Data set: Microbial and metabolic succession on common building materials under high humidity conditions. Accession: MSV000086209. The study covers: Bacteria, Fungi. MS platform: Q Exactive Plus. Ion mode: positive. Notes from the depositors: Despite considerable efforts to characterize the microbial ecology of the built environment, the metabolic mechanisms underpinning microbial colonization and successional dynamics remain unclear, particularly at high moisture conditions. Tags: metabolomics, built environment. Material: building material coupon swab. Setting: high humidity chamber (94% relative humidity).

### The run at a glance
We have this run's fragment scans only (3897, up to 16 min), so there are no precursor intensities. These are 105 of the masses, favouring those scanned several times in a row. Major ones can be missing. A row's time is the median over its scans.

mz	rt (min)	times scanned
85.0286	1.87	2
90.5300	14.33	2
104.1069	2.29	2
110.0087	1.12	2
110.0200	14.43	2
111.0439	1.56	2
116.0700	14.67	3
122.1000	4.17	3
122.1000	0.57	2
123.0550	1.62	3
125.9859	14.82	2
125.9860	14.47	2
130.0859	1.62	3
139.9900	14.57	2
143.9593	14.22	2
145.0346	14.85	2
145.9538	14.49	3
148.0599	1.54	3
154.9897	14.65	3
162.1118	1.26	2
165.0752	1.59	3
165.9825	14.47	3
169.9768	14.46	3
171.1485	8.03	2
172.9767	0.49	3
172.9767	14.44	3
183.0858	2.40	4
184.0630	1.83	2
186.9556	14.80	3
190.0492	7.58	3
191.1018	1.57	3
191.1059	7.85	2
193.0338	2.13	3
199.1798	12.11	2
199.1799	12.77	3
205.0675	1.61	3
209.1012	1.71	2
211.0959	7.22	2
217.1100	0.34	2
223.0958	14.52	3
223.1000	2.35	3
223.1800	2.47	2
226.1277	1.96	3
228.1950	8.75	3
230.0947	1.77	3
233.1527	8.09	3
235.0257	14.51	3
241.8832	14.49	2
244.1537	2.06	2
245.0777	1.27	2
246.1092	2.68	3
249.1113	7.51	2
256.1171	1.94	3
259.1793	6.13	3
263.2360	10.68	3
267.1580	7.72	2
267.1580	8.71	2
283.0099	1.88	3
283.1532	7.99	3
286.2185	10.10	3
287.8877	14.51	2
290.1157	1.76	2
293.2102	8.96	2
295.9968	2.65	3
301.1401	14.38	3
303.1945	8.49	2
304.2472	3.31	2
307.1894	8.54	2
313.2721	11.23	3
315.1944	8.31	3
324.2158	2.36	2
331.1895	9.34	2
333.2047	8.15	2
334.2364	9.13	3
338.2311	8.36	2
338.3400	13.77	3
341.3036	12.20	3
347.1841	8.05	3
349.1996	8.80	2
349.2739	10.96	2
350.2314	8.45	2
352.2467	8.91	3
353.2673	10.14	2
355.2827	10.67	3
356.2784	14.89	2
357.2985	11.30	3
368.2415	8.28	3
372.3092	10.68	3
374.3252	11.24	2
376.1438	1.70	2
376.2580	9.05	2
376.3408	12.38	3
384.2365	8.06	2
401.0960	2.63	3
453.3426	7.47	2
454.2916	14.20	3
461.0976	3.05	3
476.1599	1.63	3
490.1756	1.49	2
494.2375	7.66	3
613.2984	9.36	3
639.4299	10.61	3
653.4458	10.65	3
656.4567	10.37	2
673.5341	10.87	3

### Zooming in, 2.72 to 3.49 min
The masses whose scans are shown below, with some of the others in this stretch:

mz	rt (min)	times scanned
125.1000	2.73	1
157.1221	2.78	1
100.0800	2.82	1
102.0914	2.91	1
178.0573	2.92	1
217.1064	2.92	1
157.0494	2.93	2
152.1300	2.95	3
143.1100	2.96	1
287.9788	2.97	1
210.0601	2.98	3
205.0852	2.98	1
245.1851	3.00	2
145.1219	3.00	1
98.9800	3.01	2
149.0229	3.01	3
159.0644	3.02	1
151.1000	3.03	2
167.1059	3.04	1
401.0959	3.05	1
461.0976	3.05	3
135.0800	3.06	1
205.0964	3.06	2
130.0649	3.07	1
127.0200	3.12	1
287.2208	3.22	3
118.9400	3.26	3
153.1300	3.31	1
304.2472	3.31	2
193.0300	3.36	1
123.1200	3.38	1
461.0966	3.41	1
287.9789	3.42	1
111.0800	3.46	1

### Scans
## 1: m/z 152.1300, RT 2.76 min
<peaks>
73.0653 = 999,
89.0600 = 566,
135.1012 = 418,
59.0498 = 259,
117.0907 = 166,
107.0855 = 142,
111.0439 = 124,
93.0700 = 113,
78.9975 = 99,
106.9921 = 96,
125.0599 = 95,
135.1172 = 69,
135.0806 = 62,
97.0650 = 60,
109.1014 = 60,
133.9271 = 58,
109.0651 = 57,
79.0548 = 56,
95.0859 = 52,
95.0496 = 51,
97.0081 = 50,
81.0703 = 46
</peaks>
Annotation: Fragments with one fitting formula: 109.1014 C8H13+, 107.0855 C8H11+, 95.0859 C7H11+, 93.0700 C7H9+, 79.0548 C6H7+.

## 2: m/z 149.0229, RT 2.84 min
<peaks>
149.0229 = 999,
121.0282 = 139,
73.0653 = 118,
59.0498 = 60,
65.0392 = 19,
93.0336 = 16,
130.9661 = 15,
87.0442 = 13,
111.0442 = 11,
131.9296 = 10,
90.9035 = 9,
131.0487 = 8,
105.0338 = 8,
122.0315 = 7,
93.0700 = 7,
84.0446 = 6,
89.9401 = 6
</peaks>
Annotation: Composition C8H5O3+; not identified further.

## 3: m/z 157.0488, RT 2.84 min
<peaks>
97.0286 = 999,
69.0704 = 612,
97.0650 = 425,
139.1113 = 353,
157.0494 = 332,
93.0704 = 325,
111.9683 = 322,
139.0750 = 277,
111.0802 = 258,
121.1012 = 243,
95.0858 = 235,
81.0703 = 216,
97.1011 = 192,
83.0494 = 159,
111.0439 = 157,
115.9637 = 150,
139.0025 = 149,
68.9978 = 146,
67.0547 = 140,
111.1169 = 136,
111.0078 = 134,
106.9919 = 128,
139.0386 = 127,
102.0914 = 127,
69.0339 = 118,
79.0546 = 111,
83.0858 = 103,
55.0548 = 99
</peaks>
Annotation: Composition C7H9O4+; not identified further. Confidence 0.95.
Fragment ions: m/z 157.0494 C7H9O4+ (precursor); m/z 139.0386 C7H7O3+ loss of H2O; m/z 111.0439 C6H7O2+ loss of CH2O2; m/z 111.0078 C5H3O3+ loss of C2H6O; m/z 97.0286 C5H5O2+ loss of C2H4O2; m/z 83.0494 C5H7O+ loss of C2H2O3; m/z 79.0546 C6H7+ loss of CH2O4; m/z 69.0704 C5H9+ loss of C2O4; m/z 69.0339 C4H5O+ loss of C3H4O3; m/z 68.9978 C3HO2+ loss of C4H8O2; m/z 67.0547 C5H7+ loss of C2H2O4; m/z 55.0548 C4H7+ loss of C3H2O4

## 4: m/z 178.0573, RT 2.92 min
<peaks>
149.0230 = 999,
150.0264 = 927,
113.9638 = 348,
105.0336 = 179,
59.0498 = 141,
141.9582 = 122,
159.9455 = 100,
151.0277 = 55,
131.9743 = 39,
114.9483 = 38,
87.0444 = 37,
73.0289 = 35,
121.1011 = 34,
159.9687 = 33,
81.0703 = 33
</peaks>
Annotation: Precursor loses C2H4 to 150.0264.

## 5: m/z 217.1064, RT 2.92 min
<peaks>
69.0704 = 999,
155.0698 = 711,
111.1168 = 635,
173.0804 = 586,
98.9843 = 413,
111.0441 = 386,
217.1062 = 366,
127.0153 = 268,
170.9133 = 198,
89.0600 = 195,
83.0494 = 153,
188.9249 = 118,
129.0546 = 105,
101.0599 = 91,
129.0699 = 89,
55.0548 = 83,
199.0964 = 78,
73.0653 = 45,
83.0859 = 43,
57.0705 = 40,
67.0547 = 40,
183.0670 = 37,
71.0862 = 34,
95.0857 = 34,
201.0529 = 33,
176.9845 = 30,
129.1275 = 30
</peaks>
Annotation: C10H17O5+; most likely C10H16O5 as [M+H]+. No structure assigned. Confidence 0.85.
Fragment ions: m/z 217.1062 C10H17O5+ (precursor); m/z 199.0964 C10H15O4+ loss of H2O; m/z 173.0804 C8H13O4+ loss of C2H4O; m/z 155.0698 C8H11O3+ loss of C2H6O2; m/z 129.0546 C6H9O3+ loss of C4H8O2; m/z 111.1168 C8H15+ loss of C2H2O5; m/z 111.0441 C6H7O2+ loss of C4H10O3; m/z 101.0599 C5H9O2+ loss of C5H8O3; m/z 89.0600 C4H9O2+ loss of C6H8O3; m/z 83.0859 C6H11+ loss of C4H6O5; m/z 83.0494 C5H7O+ loss of C5H10O4; m/z 73.0653 C4H9O+ loss of C6H8O4; m/z 69.0704 C5H9+ loss of C5H8O5; m/z 67.0547 C5H7+ loss of C5H10O5; m/z 57.0705 C4H9+ loss of C6H8O5; m/z 55.0548 C4H7+ loss of C6H10O5

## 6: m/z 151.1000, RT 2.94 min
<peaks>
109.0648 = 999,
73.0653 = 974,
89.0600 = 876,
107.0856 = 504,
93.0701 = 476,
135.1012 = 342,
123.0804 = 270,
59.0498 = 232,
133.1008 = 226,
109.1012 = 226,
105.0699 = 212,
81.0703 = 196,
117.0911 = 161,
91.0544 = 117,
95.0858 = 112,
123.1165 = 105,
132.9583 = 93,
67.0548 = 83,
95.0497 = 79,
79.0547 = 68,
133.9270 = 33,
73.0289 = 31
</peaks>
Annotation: Fragments with one fitting formula: 123.0804 C8H11O+, 109.1012 C8H13+, 109.0648 C7H9O+, 107.0856 C8H11+, 105.0699 C8H9+, 95.0858 C7H11+, 95.0497 C6H7O+, 93.0701 C7H9+, 91.0544 C7H7+, 81.0703 C6H9+, 79.0547 C6H7+.

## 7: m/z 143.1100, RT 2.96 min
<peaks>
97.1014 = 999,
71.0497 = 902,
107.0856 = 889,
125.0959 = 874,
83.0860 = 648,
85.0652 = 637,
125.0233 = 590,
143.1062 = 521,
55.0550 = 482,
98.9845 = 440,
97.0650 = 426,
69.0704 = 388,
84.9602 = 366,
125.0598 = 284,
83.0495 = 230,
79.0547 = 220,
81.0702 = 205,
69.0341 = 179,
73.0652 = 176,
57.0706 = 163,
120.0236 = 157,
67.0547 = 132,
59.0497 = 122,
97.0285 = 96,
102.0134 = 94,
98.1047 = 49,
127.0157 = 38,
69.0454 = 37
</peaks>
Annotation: No annotation.

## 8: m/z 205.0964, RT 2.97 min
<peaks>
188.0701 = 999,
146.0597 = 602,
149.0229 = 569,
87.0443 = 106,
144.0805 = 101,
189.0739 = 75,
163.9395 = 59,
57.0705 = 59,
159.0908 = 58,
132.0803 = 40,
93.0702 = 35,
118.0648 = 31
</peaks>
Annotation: Likely Tryptophan, NC(Cc1c[nH]c2ccccc12)C(=O)O (C11H12N2O2, [M+H]+). Confidence 0.81. Likely class: Indoles and derivatives.
Ranked candidates for C11H12N2O2 [M+H]+: Tryptophan, NC(Cc1c[nH]c2ccccc12)C(=O)O: 81%; other: 19%
Fragment ions: m/z 188.0701 C11H10NO2+ loss of NH3; m/z 159.0908 C10H11N2+ tryptophan immonium; m/z 146.0597 C9H8NO+ loss of C2H5NO; m/z 144.0805 C10H10N+ loss of CH3NO2; m/z 132.0803 C9H10N+ (*Cc1c[nH]c2ccccc12); m/z 87.0443 C4H7O2+ loss of C7H6N2; m/z 57.0705 C4H9+ loss of C7H4N2O2

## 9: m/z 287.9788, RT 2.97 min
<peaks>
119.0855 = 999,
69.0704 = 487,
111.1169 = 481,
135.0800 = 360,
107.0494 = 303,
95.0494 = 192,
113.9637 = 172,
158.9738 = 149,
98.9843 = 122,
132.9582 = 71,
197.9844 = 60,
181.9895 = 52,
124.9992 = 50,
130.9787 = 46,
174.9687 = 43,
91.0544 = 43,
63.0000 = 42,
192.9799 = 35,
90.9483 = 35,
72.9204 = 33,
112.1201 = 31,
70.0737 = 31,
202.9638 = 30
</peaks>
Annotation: Fragments with one fitting formula: 69.0704 C5H9+.

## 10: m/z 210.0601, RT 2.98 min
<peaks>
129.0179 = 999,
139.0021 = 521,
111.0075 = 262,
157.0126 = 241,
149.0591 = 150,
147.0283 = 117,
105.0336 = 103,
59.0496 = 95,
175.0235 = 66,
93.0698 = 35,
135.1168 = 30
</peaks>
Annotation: Likely Citric acid, O=C(O)CC(O)(CC(=O)O)C(=O)O (C6H8O7, [M+NH4]+). Confidence 0.84.
Ranked candidates for C6H8O7 [M+NH4]+: Citric acid, O=C(O)CC(O)(CC(=O)O)C(=O)O: 84%; other: 16%
Fragment ions: m/z 175.0235 C6H7O6+ loss of H2O + NH3; m/z 157.0126 C6H5O5+ loss of 2 H2O + NH3; m/z 147.0283 C5H7O5+ loss of CH5NO2; m/z 129.0179 C5H5O4+; m/z 111.0075 C5H3O3+; m/z 59.0496 C3H7O+ loss of C3H5NO6

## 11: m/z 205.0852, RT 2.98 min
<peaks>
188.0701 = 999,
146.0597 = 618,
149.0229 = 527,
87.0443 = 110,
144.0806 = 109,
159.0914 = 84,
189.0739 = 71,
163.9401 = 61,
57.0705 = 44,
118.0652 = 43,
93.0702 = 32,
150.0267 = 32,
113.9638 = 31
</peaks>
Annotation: Best ion formula, uncertain: C12H13O3+. A better scan would help confirm this. Some main peaks are unassigned, so the spectrum may be mixed.

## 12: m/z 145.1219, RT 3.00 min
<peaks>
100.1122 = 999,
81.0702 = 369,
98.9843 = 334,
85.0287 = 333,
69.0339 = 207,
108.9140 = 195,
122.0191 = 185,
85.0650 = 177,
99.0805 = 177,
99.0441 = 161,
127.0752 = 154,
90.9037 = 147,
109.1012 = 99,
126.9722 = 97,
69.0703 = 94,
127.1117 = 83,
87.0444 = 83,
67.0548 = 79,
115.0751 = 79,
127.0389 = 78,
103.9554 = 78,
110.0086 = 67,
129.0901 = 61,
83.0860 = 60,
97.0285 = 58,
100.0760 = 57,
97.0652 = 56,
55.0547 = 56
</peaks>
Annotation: C8H17O2+; most likely C8H16O2 as [M+H]+. No structure assigned. Some main peaks are unassigned, so the spectrum may be mixed.

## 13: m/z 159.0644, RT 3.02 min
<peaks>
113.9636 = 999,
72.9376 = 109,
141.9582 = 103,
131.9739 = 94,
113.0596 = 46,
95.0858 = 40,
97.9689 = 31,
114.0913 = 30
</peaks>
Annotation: Composition C7H11O4+; not identified further. Possibly formed in the source. Some main peaks are unassigned, so the spectrum may be mixed.

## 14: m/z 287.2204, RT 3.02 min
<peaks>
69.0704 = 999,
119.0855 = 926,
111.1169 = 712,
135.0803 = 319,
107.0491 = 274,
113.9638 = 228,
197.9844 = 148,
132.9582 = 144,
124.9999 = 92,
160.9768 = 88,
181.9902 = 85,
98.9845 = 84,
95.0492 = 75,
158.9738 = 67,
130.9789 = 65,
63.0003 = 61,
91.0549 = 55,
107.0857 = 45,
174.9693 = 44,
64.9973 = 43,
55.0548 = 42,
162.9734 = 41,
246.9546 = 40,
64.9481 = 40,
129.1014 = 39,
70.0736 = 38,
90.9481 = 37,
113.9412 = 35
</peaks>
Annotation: Likely 2,2,4-Trimethyl-1,3-pentadienol diisobutyrate, CC(C)C(=O)OCC(C)(C)C(OC(=O)C(C)C)C(C)C (C16H30O4, [M+H]+). Confidence 0.78.
Ranked candidates for C16H30O4 [M+H]+: 2,2,4-Trimethyl-1,3-pentadienol diisobutyrate, CC(C)C(=O)OCC(C)(C)C(OC(=O)C(C)C)C(C)C: 78%; other: 22%
Fragment ions: m/z 135.0803 C9H11O+; m/z 119.0855 C9H11+; m/z 111.1169 C8H15+ loss of C8H16O4; m/z 107.0857 C8H11+; m/z 107.0491 C7H7O+; m/z 95.0492 C6H7O+; m/z 91.0549 C7H7+; m/z 69.0704 C5H9+; m/z 55.0548 C4H7+

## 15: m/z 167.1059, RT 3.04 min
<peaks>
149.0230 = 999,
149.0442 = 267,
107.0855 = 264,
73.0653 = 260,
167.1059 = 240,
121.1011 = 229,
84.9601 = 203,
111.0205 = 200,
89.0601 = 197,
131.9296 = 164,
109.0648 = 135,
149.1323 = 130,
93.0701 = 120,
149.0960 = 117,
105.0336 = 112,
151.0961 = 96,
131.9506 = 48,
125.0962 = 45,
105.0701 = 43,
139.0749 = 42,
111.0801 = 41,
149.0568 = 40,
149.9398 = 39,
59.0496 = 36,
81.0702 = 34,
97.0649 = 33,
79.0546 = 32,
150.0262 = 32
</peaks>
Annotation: C10H15O2+; most likely C10H14O2 as [M+H]+. No structure assigned. Some main peaks are unassigned, so the spectrum may be mixed.

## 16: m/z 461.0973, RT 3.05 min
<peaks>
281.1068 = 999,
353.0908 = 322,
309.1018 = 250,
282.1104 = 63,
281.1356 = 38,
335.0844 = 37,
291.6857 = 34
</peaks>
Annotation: Tentative formulas, best first: C14H26N2O11PS+ 0.29; C19H22N2NaO8S+ 0.11.

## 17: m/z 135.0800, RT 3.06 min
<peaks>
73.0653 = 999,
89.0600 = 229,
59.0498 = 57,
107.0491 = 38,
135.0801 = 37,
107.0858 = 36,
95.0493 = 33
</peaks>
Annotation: Composition C9H11O+; not identified further.

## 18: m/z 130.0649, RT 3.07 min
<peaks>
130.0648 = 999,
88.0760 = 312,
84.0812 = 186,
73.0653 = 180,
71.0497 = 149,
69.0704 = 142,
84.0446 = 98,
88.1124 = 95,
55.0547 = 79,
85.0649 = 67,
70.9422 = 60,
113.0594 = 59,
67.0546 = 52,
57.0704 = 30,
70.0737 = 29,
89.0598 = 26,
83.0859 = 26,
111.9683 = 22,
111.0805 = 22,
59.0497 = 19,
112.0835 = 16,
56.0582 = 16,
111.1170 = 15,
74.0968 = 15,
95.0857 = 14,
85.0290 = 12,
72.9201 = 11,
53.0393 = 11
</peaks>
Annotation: Fragments with one fitting formula: 73.0653 C4H9O+, 71.0497 C4H7O+, 69.0704 C5H9+, 67.0546 C5H7+, 59.0497 C3H7O+, 57.0704 C4H9+, 55.0547 C4H7+.

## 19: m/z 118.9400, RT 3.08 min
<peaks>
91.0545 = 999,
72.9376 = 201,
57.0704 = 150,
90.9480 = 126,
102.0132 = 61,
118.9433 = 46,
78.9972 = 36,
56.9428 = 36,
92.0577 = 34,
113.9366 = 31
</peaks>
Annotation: No annotation.

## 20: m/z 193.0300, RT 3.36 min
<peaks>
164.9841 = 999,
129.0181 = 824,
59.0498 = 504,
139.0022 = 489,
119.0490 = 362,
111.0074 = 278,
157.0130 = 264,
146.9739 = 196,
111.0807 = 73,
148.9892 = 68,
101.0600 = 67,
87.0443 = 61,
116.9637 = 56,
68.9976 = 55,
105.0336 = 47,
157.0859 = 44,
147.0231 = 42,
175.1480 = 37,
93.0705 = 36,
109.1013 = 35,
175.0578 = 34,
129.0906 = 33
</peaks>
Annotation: Fragments with one fitting formula: 101.0600 C5H9O2+, 59.0498 C3H7O+.

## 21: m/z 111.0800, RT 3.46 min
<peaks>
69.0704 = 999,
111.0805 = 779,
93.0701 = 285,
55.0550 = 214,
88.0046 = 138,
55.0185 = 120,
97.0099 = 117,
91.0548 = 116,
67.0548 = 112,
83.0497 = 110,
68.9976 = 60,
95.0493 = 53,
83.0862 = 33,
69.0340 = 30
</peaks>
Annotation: Composition C7H11O+; not identified further. Confidence 0.99.
Fragment ions: m/z 111.0805 C7H11O+ (precursor); m/z 95.0493 C6H7O+ loss of CH4; m/z 93.0701 C7H9+ loss of H2O; m/z 83.0497 C5H7O+ loss of C2H4; m/z 69.0704 C5H9+ loss of C2H2O; m/z 67.0548 C5H7+ loss of C2H4O; m/z 55.0550 C4H7+ loss of C3H4O; m/z 55.0185 C3H3O+ loss of C4H8

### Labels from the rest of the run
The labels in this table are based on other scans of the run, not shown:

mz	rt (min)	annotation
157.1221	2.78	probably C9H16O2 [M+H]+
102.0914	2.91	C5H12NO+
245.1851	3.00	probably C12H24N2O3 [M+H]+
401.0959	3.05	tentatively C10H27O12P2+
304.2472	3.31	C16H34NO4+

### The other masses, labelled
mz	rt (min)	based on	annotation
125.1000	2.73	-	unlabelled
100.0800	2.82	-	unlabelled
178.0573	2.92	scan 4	unlabelled
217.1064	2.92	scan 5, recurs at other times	probably C10H16O5 [M+H]+ (perhaps background, or a peak's tail)
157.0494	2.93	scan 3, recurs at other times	C7H9O4+ (perhaps background, or a peak's tail)
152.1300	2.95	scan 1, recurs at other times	unlabelled (perhaps background, or a peak's tail)
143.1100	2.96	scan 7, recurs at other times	unlabelled (perhaps background, or a peak's tail)
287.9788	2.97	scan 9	unlabelled
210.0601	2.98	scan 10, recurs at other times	likely Citric acid, C6H8O7 [M+NH4]+ (perhaps background, or a peak's tail)
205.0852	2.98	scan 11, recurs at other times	tentatively C12H13O3+ (the spectrum may be mixed) (perhaps background, or a peak's tail)
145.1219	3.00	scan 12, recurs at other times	probably C8H16O2 [M+H]+ (the spectrum may be mixed) (perhaps background, or a peak's tail)
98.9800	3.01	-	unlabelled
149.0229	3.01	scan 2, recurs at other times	probably C8H5O3+ (perhaps background, or a peak's tail)
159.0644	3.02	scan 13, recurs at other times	probably C7H11O4+ (the spectrum may be mixed) (perhaps background, or a peak's tail)
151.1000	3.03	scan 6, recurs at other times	unlabelled (perhaps background, or a peak's tail)
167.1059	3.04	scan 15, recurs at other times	probably C10H14O2 [M+H]+ (the spectrum may be mixed) (perhaps background, or a peak's tail)
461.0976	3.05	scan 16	unlabelled
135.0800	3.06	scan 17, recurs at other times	probably C9H11O+ (perhaps background, or a peak's tail)
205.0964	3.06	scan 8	likely Tryptophan, C11H12N2O2 [M+H]+
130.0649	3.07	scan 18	unlabelled
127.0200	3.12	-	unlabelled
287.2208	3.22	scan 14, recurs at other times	likely 2,2,4-Trimethyl-1,3-pentadienol diisobutyrate, C16H30O4 [M+H]+, usually a lab contaminant (perhaps background, or a peak's tail)
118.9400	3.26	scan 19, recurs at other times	unlabelled (perhaps background, or a peak's tail)
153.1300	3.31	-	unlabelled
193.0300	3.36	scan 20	unlabelled
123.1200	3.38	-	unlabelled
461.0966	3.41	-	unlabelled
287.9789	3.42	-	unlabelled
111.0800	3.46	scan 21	C7H11O+